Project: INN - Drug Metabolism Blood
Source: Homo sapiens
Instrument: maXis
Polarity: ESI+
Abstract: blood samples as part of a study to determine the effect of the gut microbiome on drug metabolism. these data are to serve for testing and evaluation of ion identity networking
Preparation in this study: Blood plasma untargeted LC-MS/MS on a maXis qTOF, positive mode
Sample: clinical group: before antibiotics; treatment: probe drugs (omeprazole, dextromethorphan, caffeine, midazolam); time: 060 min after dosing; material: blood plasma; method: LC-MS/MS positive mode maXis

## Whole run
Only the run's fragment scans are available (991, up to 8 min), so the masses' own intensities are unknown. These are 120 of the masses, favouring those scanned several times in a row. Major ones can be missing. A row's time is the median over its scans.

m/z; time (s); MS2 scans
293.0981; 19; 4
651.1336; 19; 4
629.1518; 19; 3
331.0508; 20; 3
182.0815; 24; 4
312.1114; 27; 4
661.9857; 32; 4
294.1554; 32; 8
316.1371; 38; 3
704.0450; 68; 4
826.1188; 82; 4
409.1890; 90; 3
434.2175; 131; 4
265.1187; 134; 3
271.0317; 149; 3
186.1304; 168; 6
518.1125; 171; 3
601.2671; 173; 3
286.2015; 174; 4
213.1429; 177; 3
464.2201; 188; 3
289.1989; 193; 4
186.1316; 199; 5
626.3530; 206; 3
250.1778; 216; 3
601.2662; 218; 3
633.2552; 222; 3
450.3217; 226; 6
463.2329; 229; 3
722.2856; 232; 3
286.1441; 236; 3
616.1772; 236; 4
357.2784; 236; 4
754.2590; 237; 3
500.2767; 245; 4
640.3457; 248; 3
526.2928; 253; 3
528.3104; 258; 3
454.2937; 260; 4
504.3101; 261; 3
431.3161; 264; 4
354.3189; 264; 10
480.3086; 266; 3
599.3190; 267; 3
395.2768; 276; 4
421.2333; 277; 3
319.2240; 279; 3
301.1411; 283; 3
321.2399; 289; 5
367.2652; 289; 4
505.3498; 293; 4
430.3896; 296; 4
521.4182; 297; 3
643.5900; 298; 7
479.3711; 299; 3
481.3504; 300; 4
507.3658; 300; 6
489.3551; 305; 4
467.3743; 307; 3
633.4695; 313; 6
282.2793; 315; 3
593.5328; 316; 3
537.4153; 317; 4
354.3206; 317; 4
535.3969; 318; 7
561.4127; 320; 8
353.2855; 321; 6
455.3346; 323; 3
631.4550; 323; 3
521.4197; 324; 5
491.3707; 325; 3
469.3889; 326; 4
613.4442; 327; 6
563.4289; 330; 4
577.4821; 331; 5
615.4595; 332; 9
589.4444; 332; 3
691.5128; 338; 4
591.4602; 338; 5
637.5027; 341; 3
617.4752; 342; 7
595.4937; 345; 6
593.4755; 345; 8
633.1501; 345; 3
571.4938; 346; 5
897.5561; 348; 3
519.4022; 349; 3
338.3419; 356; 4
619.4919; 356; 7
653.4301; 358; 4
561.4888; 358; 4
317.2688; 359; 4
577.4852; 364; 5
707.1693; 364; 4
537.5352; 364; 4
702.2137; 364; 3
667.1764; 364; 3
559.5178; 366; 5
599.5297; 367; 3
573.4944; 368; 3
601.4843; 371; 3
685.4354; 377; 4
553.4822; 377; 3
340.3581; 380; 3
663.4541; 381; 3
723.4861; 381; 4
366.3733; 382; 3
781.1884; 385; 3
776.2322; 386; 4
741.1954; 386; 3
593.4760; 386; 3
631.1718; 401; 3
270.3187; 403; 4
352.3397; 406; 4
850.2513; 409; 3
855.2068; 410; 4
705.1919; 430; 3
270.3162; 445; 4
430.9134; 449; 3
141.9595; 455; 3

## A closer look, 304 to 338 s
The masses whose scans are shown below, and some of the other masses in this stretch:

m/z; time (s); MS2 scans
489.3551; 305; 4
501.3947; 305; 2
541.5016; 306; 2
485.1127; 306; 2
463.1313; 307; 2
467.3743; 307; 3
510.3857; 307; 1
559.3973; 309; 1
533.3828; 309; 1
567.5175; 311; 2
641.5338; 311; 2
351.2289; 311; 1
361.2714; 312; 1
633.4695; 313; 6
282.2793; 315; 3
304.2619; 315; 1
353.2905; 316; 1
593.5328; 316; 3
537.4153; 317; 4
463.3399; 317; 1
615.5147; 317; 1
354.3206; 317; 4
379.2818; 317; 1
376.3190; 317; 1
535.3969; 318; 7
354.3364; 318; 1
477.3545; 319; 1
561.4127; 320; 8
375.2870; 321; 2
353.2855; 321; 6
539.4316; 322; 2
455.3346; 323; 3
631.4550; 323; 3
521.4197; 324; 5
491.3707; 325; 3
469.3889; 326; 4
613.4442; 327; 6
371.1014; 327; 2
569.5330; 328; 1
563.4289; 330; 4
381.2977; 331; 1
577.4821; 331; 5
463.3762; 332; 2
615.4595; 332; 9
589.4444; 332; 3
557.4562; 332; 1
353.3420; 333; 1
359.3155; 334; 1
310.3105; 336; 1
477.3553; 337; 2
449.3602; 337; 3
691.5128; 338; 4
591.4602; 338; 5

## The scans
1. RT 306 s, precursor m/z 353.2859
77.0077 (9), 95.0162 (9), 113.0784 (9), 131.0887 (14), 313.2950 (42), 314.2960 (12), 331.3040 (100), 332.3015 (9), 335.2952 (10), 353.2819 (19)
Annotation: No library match. No formula scored well.

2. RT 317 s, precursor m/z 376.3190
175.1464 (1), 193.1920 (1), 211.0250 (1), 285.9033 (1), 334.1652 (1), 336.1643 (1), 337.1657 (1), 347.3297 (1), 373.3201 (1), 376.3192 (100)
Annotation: Tentative composition C24H42NO2+. This scan alone may not settle the call.

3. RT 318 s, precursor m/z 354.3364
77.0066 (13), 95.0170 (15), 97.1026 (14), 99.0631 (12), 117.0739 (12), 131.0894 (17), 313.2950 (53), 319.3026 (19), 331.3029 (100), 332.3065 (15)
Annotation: Tentative composition C22H44NO2+. Much of the strong signal is not assigned to this ion.

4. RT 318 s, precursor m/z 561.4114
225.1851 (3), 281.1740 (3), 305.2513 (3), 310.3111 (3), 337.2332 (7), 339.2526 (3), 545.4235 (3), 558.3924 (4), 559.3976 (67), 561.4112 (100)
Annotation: Tentative composition C32H58NaO6+. This scan alone may not settle the call.

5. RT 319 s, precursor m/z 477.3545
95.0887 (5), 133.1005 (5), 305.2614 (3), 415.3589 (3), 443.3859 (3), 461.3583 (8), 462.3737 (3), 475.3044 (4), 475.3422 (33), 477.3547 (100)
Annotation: Tentative composition C29H49O5+. This scan alone may not settle the call.

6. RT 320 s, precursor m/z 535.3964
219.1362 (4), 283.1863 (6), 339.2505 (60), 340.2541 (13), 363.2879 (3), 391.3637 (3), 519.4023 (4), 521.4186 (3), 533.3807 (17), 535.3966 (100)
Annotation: Tentative composition C32H55O6+. This scan alone may not settle the call. (p = 0.72).
Peaks: 219.1362 C14H19O2+; 339.2505 C20H35O4+; 363.2879 C23H39O3+; 535.3966 C32H55O6+ (precursor)

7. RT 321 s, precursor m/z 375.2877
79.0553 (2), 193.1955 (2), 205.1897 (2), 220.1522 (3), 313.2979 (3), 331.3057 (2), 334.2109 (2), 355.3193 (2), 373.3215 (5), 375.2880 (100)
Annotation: Tentative composition C22H40NaO3+. Another ion of the same compound would help confirm this.

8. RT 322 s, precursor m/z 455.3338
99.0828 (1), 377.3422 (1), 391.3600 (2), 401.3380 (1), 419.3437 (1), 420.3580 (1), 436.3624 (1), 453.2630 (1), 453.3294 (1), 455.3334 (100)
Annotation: Tentative composition C24H48NaO6+. Another ion of the same compound would help confirm this.

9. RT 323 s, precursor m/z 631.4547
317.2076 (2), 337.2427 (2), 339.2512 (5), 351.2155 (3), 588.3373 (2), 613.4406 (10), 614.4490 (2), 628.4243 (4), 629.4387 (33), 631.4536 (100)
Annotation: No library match. No formula scored well. Neutral losses: H2O to 613.4406.

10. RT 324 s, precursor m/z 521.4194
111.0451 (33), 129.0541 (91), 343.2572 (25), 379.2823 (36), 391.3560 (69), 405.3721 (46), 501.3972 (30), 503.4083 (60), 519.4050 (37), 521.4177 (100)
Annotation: Tentative composition C32H57O5+. This scan alone may not settle the call. (p = 0.74).
Peaks: 111.0451 C6H7O2+; 129.0541 C6H9O3+; 379.2823 C23H39O4+; 391.3560 C26H47O2+; 405.3721 C27H49O2+; 503.4083 C32H55O4+ (H2O lost); 521.4177 C32H57O5+ (precursor)

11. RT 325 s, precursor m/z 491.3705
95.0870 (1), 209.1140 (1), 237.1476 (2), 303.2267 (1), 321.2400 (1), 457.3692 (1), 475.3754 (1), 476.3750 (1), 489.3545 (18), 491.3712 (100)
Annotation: Ion C28H52NaO5+, likely [M+Na]+ of C28H52O5; structure open.

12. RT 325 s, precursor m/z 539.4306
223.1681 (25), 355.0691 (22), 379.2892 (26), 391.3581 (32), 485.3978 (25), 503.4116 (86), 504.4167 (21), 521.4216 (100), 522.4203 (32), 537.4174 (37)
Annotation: Tentative composition C32H59O6+. (p = 0.72).
Peaks: 223.1681 C14H23O2+; 391.3581 C26H47O2+; 485.3978 C32H53O3+ (3 H2O lost); 503.4116 C32H55O4+ (2 H2O lost); 521.4216 C32H57O5+ (H2O lost)

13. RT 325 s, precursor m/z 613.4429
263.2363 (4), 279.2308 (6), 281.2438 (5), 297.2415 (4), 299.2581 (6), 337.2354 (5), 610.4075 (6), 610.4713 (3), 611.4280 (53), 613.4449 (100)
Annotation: Tentative composition C38H61O6+. This scan alone may not settle the call.

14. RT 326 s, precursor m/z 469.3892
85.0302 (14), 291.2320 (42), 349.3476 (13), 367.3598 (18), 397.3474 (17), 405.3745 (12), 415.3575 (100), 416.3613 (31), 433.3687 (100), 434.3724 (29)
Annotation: Comes out with scan 11, and the two masses fit one molecule, C28H52O5, as [M+Na]+ there and [M+H]+ here. So this ion is probably C28H53O5+.
Peaks: 85.0302 C4H5O2+; 349.3476 C24H45O+; 367.3598 C24H47O2+; 397.3474 C28H45O+; 405.3745 C27H49O2+ (CH2O2 + H2O lost); 415.3575 C28H47O2+ (3 H2O lost); 433.3687 C28H49O3+ (2 H2O lost)

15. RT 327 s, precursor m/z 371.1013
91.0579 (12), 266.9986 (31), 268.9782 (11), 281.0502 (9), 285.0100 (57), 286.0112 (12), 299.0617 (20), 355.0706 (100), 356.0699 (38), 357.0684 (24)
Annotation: Likely siloxane background ion. (p = 0.95)

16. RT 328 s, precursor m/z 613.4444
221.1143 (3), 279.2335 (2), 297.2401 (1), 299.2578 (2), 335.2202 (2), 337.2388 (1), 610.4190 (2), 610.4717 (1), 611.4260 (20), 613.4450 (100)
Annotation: Tentative composition C38H61O6+. This scan alone may not settle the call.

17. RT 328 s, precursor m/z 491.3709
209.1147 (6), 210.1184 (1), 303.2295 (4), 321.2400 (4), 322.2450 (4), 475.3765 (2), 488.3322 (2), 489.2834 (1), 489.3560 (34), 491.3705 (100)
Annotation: Ion C28H52NaO5+, likely [M+Na]+ of C28H52O5; structure open.

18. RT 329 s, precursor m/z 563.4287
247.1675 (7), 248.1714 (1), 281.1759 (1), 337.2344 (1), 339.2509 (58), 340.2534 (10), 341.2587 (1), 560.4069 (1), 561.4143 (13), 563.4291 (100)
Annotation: Tentative composition C32H60NaO6+. (p = 0.59)

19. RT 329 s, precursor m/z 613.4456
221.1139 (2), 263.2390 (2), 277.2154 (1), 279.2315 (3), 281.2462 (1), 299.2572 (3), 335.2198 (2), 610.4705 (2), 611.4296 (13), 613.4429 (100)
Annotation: Tentative composition C38H61O6+. This scan alone may not settle the call.

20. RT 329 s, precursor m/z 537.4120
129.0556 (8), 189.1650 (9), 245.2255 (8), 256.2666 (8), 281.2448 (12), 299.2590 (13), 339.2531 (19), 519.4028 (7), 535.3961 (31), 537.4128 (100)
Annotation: Ion C30H58NaO6+, likely [M+Na]+ of C30H58O6; structure open. Another ion of the same compound would help confirm this. (p = 0.79).
Peaks: 129.0556 C6H9O3+; 189.1650 C14H21+; 299.2590 C18H35O3+; 519.4028 C30H56NaO5+ (H2O lost); 537.4128 C30H58NaO6+ (precursor)

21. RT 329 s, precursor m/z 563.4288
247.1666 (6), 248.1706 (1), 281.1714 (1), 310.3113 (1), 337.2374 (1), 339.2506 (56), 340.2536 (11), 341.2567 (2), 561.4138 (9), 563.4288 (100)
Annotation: Tentative composition C32H60NaO6+. (p = 0.59)

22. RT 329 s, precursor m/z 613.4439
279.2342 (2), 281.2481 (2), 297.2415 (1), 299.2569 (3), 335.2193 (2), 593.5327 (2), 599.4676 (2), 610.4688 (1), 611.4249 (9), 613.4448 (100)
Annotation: Tentative composition C38H61O6+. This scan alone may not settle the call.

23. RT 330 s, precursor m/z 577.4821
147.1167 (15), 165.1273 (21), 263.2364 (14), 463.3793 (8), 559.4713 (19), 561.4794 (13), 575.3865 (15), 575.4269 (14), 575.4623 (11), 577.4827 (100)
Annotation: Tentative composition C36H65O5+. (p = 0.75).
Peaks: 147.1167 C11H15+; 165.1273 C11H17O+; 263.2364 C18H31O+; 463.3793 C29H51O4+; 559.4713 C36H63O4+ (H2O lost); 577.4827 C36H65O5+ (precursor)

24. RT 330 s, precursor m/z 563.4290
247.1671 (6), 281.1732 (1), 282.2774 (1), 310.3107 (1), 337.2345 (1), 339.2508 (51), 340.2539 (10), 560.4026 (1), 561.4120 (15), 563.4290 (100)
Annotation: Tentative composition C32H60NaO6+. (p = 0.59)

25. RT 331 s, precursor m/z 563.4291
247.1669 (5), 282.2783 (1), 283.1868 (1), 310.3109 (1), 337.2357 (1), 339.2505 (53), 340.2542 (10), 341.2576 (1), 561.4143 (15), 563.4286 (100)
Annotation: Tentative composition C32H60NaO6+. (p = 0.59)

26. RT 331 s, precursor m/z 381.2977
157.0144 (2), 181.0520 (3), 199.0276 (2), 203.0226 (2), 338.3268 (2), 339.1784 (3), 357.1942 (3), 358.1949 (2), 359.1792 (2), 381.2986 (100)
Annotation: Ion formula C21H42NaO4+; adduct and structure open. Another ion of the same compound would help confirm this.

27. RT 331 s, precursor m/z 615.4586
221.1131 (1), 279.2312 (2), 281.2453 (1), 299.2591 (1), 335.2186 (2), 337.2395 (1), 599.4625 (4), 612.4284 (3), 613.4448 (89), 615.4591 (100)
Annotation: Tentative composition C36H64NaO6+.

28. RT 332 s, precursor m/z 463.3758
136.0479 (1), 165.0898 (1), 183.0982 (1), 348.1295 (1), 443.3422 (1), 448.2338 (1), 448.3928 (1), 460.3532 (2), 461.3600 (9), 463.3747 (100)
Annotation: Tentative composition C29H51O4+. This scan alone may not settle the call.

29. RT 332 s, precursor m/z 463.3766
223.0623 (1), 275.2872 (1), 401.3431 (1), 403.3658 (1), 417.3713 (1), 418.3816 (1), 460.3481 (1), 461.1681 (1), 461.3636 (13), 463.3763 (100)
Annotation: Tentative composition C29H51O4+. This scan alone may not settle the call.

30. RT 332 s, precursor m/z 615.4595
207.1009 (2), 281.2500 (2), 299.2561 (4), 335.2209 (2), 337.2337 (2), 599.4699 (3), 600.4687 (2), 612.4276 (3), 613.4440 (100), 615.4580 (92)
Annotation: Ion C36H64NaO6+, likely [M+Na]+ of C36H64O6; structure open.

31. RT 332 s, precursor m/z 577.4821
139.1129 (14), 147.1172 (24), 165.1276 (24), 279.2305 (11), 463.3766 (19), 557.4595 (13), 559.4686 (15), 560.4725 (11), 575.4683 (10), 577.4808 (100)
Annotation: Tentative composition C36H65O5+. (p = 0.53).
Peaks: 139.1129 C9H15O+; 147.1172 C11H15+; 165.1276 C11H17O+; 279.2305 C18H31O2+; 463.3766 C29H51O4+; 559.4686 C36H63O4+ (H2O lost); 577.4808 C36H65O5+ (precursor)

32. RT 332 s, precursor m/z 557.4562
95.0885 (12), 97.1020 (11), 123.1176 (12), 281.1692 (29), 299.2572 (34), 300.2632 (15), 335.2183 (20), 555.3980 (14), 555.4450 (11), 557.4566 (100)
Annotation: Ion formula C36H61O4+; adduct and structure open. This scan alone may not settle the call.

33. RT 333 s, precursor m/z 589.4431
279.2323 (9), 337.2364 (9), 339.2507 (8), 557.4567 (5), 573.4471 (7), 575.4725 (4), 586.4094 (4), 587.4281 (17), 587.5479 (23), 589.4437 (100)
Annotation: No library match. No formula scored well.

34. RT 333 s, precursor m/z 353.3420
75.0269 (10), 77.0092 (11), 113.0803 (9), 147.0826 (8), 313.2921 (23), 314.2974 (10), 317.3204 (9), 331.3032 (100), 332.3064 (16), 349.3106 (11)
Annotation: Tentative composition C23H45O2+. The call may need more than this one scan. Much of the strong signal is not assigned to this ion.

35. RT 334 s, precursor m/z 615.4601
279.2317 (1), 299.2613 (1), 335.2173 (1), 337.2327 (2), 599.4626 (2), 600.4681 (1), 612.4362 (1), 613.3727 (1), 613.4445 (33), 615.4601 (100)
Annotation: Ion C36H64NaO6+, likely [M+Na]+ of C36H64O6; structure open.

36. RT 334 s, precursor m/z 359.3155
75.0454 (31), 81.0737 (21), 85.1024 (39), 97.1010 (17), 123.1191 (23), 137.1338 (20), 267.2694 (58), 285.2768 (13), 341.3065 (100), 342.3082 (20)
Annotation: Probably MG 18:0, C21H42O4, as [M+H]+. (p = 0.73).
Peaks: 75.0454 C3H7O2+; 85.1024 C6H13+; 97.1010 C7H13+; 137.1338 C10H17+; 267.2694 C18H35O+ (C3H8O3 lost); 285.2768 C18H37O2+ (C3H6O2 lost); 341.3065 C21H41O3+ (H2O lost)

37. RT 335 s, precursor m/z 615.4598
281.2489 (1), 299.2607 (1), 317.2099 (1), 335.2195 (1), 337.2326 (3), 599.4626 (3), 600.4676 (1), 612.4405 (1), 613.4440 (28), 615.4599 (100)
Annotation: Ion C36H64NaO6+, likely [M+Na]+ of C36H64O6; structure open.

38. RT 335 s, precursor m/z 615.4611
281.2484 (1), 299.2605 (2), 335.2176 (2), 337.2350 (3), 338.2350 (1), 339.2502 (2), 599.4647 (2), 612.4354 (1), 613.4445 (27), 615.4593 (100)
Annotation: Ion C36H64NaO6+, likely [M+Na]+ of C36H64O6; structure open.

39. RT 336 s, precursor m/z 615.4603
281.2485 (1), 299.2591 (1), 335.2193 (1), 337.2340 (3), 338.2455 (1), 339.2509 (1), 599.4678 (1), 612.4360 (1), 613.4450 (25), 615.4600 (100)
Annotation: Ion C36H64NaO6+, likely [M+Na]+ of C36H64O6; structure open.

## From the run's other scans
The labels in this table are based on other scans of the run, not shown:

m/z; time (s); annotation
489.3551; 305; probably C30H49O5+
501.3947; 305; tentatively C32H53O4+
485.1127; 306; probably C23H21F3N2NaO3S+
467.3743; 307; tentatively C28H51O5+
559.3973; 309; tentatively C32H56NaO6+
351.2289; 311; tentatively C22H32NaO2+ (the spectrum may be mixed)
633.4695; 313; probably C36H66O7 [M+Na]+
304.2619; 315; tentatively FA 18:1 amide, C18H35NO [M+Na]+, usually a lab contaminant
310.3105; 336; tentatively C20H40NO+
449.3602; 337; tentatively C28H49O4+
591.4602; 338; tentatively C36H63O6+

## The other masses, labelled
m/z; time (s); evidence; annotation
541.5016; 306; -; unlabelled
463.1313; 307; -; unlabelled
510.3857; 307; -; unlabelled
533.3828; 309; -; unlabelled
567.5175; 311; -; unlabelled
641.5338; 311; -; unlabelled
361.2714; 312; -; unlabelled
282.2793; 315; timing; probably [M+H]+ of the molecule that gives 304.2619 (tentatively FA 18:1 amide), usually a lab contaminant
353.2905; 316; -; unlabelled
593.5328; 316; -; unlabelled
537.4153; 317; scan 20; probably C30H58O6 [M+Na]+
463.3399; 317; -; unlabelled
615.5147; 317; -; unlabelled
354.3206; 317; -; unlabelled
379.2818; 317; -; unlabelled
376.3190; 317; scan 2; tentatively C24H42NO2+
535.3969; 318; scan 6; tentatively C32H55O6+
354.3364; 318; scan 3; tentatively C22H44NO2+ (the spectrum may be mixed)
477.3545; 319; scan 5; tentatively C29H49O5+
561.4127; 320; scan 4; tentatively C32H58NaO6+
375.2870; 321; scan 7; tentatively C22H40NaO3+
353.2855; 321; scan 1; unlabelled
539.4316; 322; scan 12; tentatively C32H59O6+
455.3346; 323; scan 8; tentatively C24H48NaO6+
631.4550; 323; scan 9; unlabelled
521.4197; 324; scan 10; tentatively C32H57O5+
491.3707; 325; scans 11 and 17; probably C28H52O5 [M+Na]+
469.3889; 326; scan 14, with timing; probably [M+H]+ of the molecule that gives 491.3707 (C28H52O5)
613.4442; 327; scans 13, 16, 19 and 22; tentatively C38H61O6+
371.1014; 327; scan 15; probably a siloxane background ion
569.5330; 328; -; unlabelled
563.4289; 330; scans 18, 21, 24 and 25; tentatively C32H60NaO6+
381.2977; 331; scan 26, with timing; probably [M+Na]+ of the molecule that gives 359.3155 (likely MG 18:0)
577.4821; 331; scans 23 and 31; tentatively C36H65O5+
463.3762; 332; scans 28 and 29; tentatively C29H51O4+
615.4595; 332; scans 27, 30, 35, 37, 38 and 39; probably C36H64O6 [M+Na]+
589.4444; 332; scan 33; unlabelled
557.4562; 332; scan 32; probably C36H61O4+
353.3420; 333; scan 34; tentatively C23H45O2+ (the spectrum may be mixed)
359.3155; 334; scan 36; likely MG 18:0, C21H42O4 [M+H]+
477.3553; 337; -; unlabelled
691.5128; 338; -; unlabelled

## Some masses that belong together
- At 315 s, 2 masses probably come from one molecule, tentatively FA 18:1 amide (C18H35NO), usually a lab contaminant: 304.2619 [M+Na]+ and 282.2793 [M+H]+.
- At 325 s, 2 masses probably come from one molecule, C28H52O5: 491.3707 [M+Na]+ and 469.3889 [M+H]+.
- At 334 s, 2 masses probably come from one molecule, likely MG 18:0 (C21H42O4): 359.3155 [M+H]+ and 381.2977 [M+Na]+.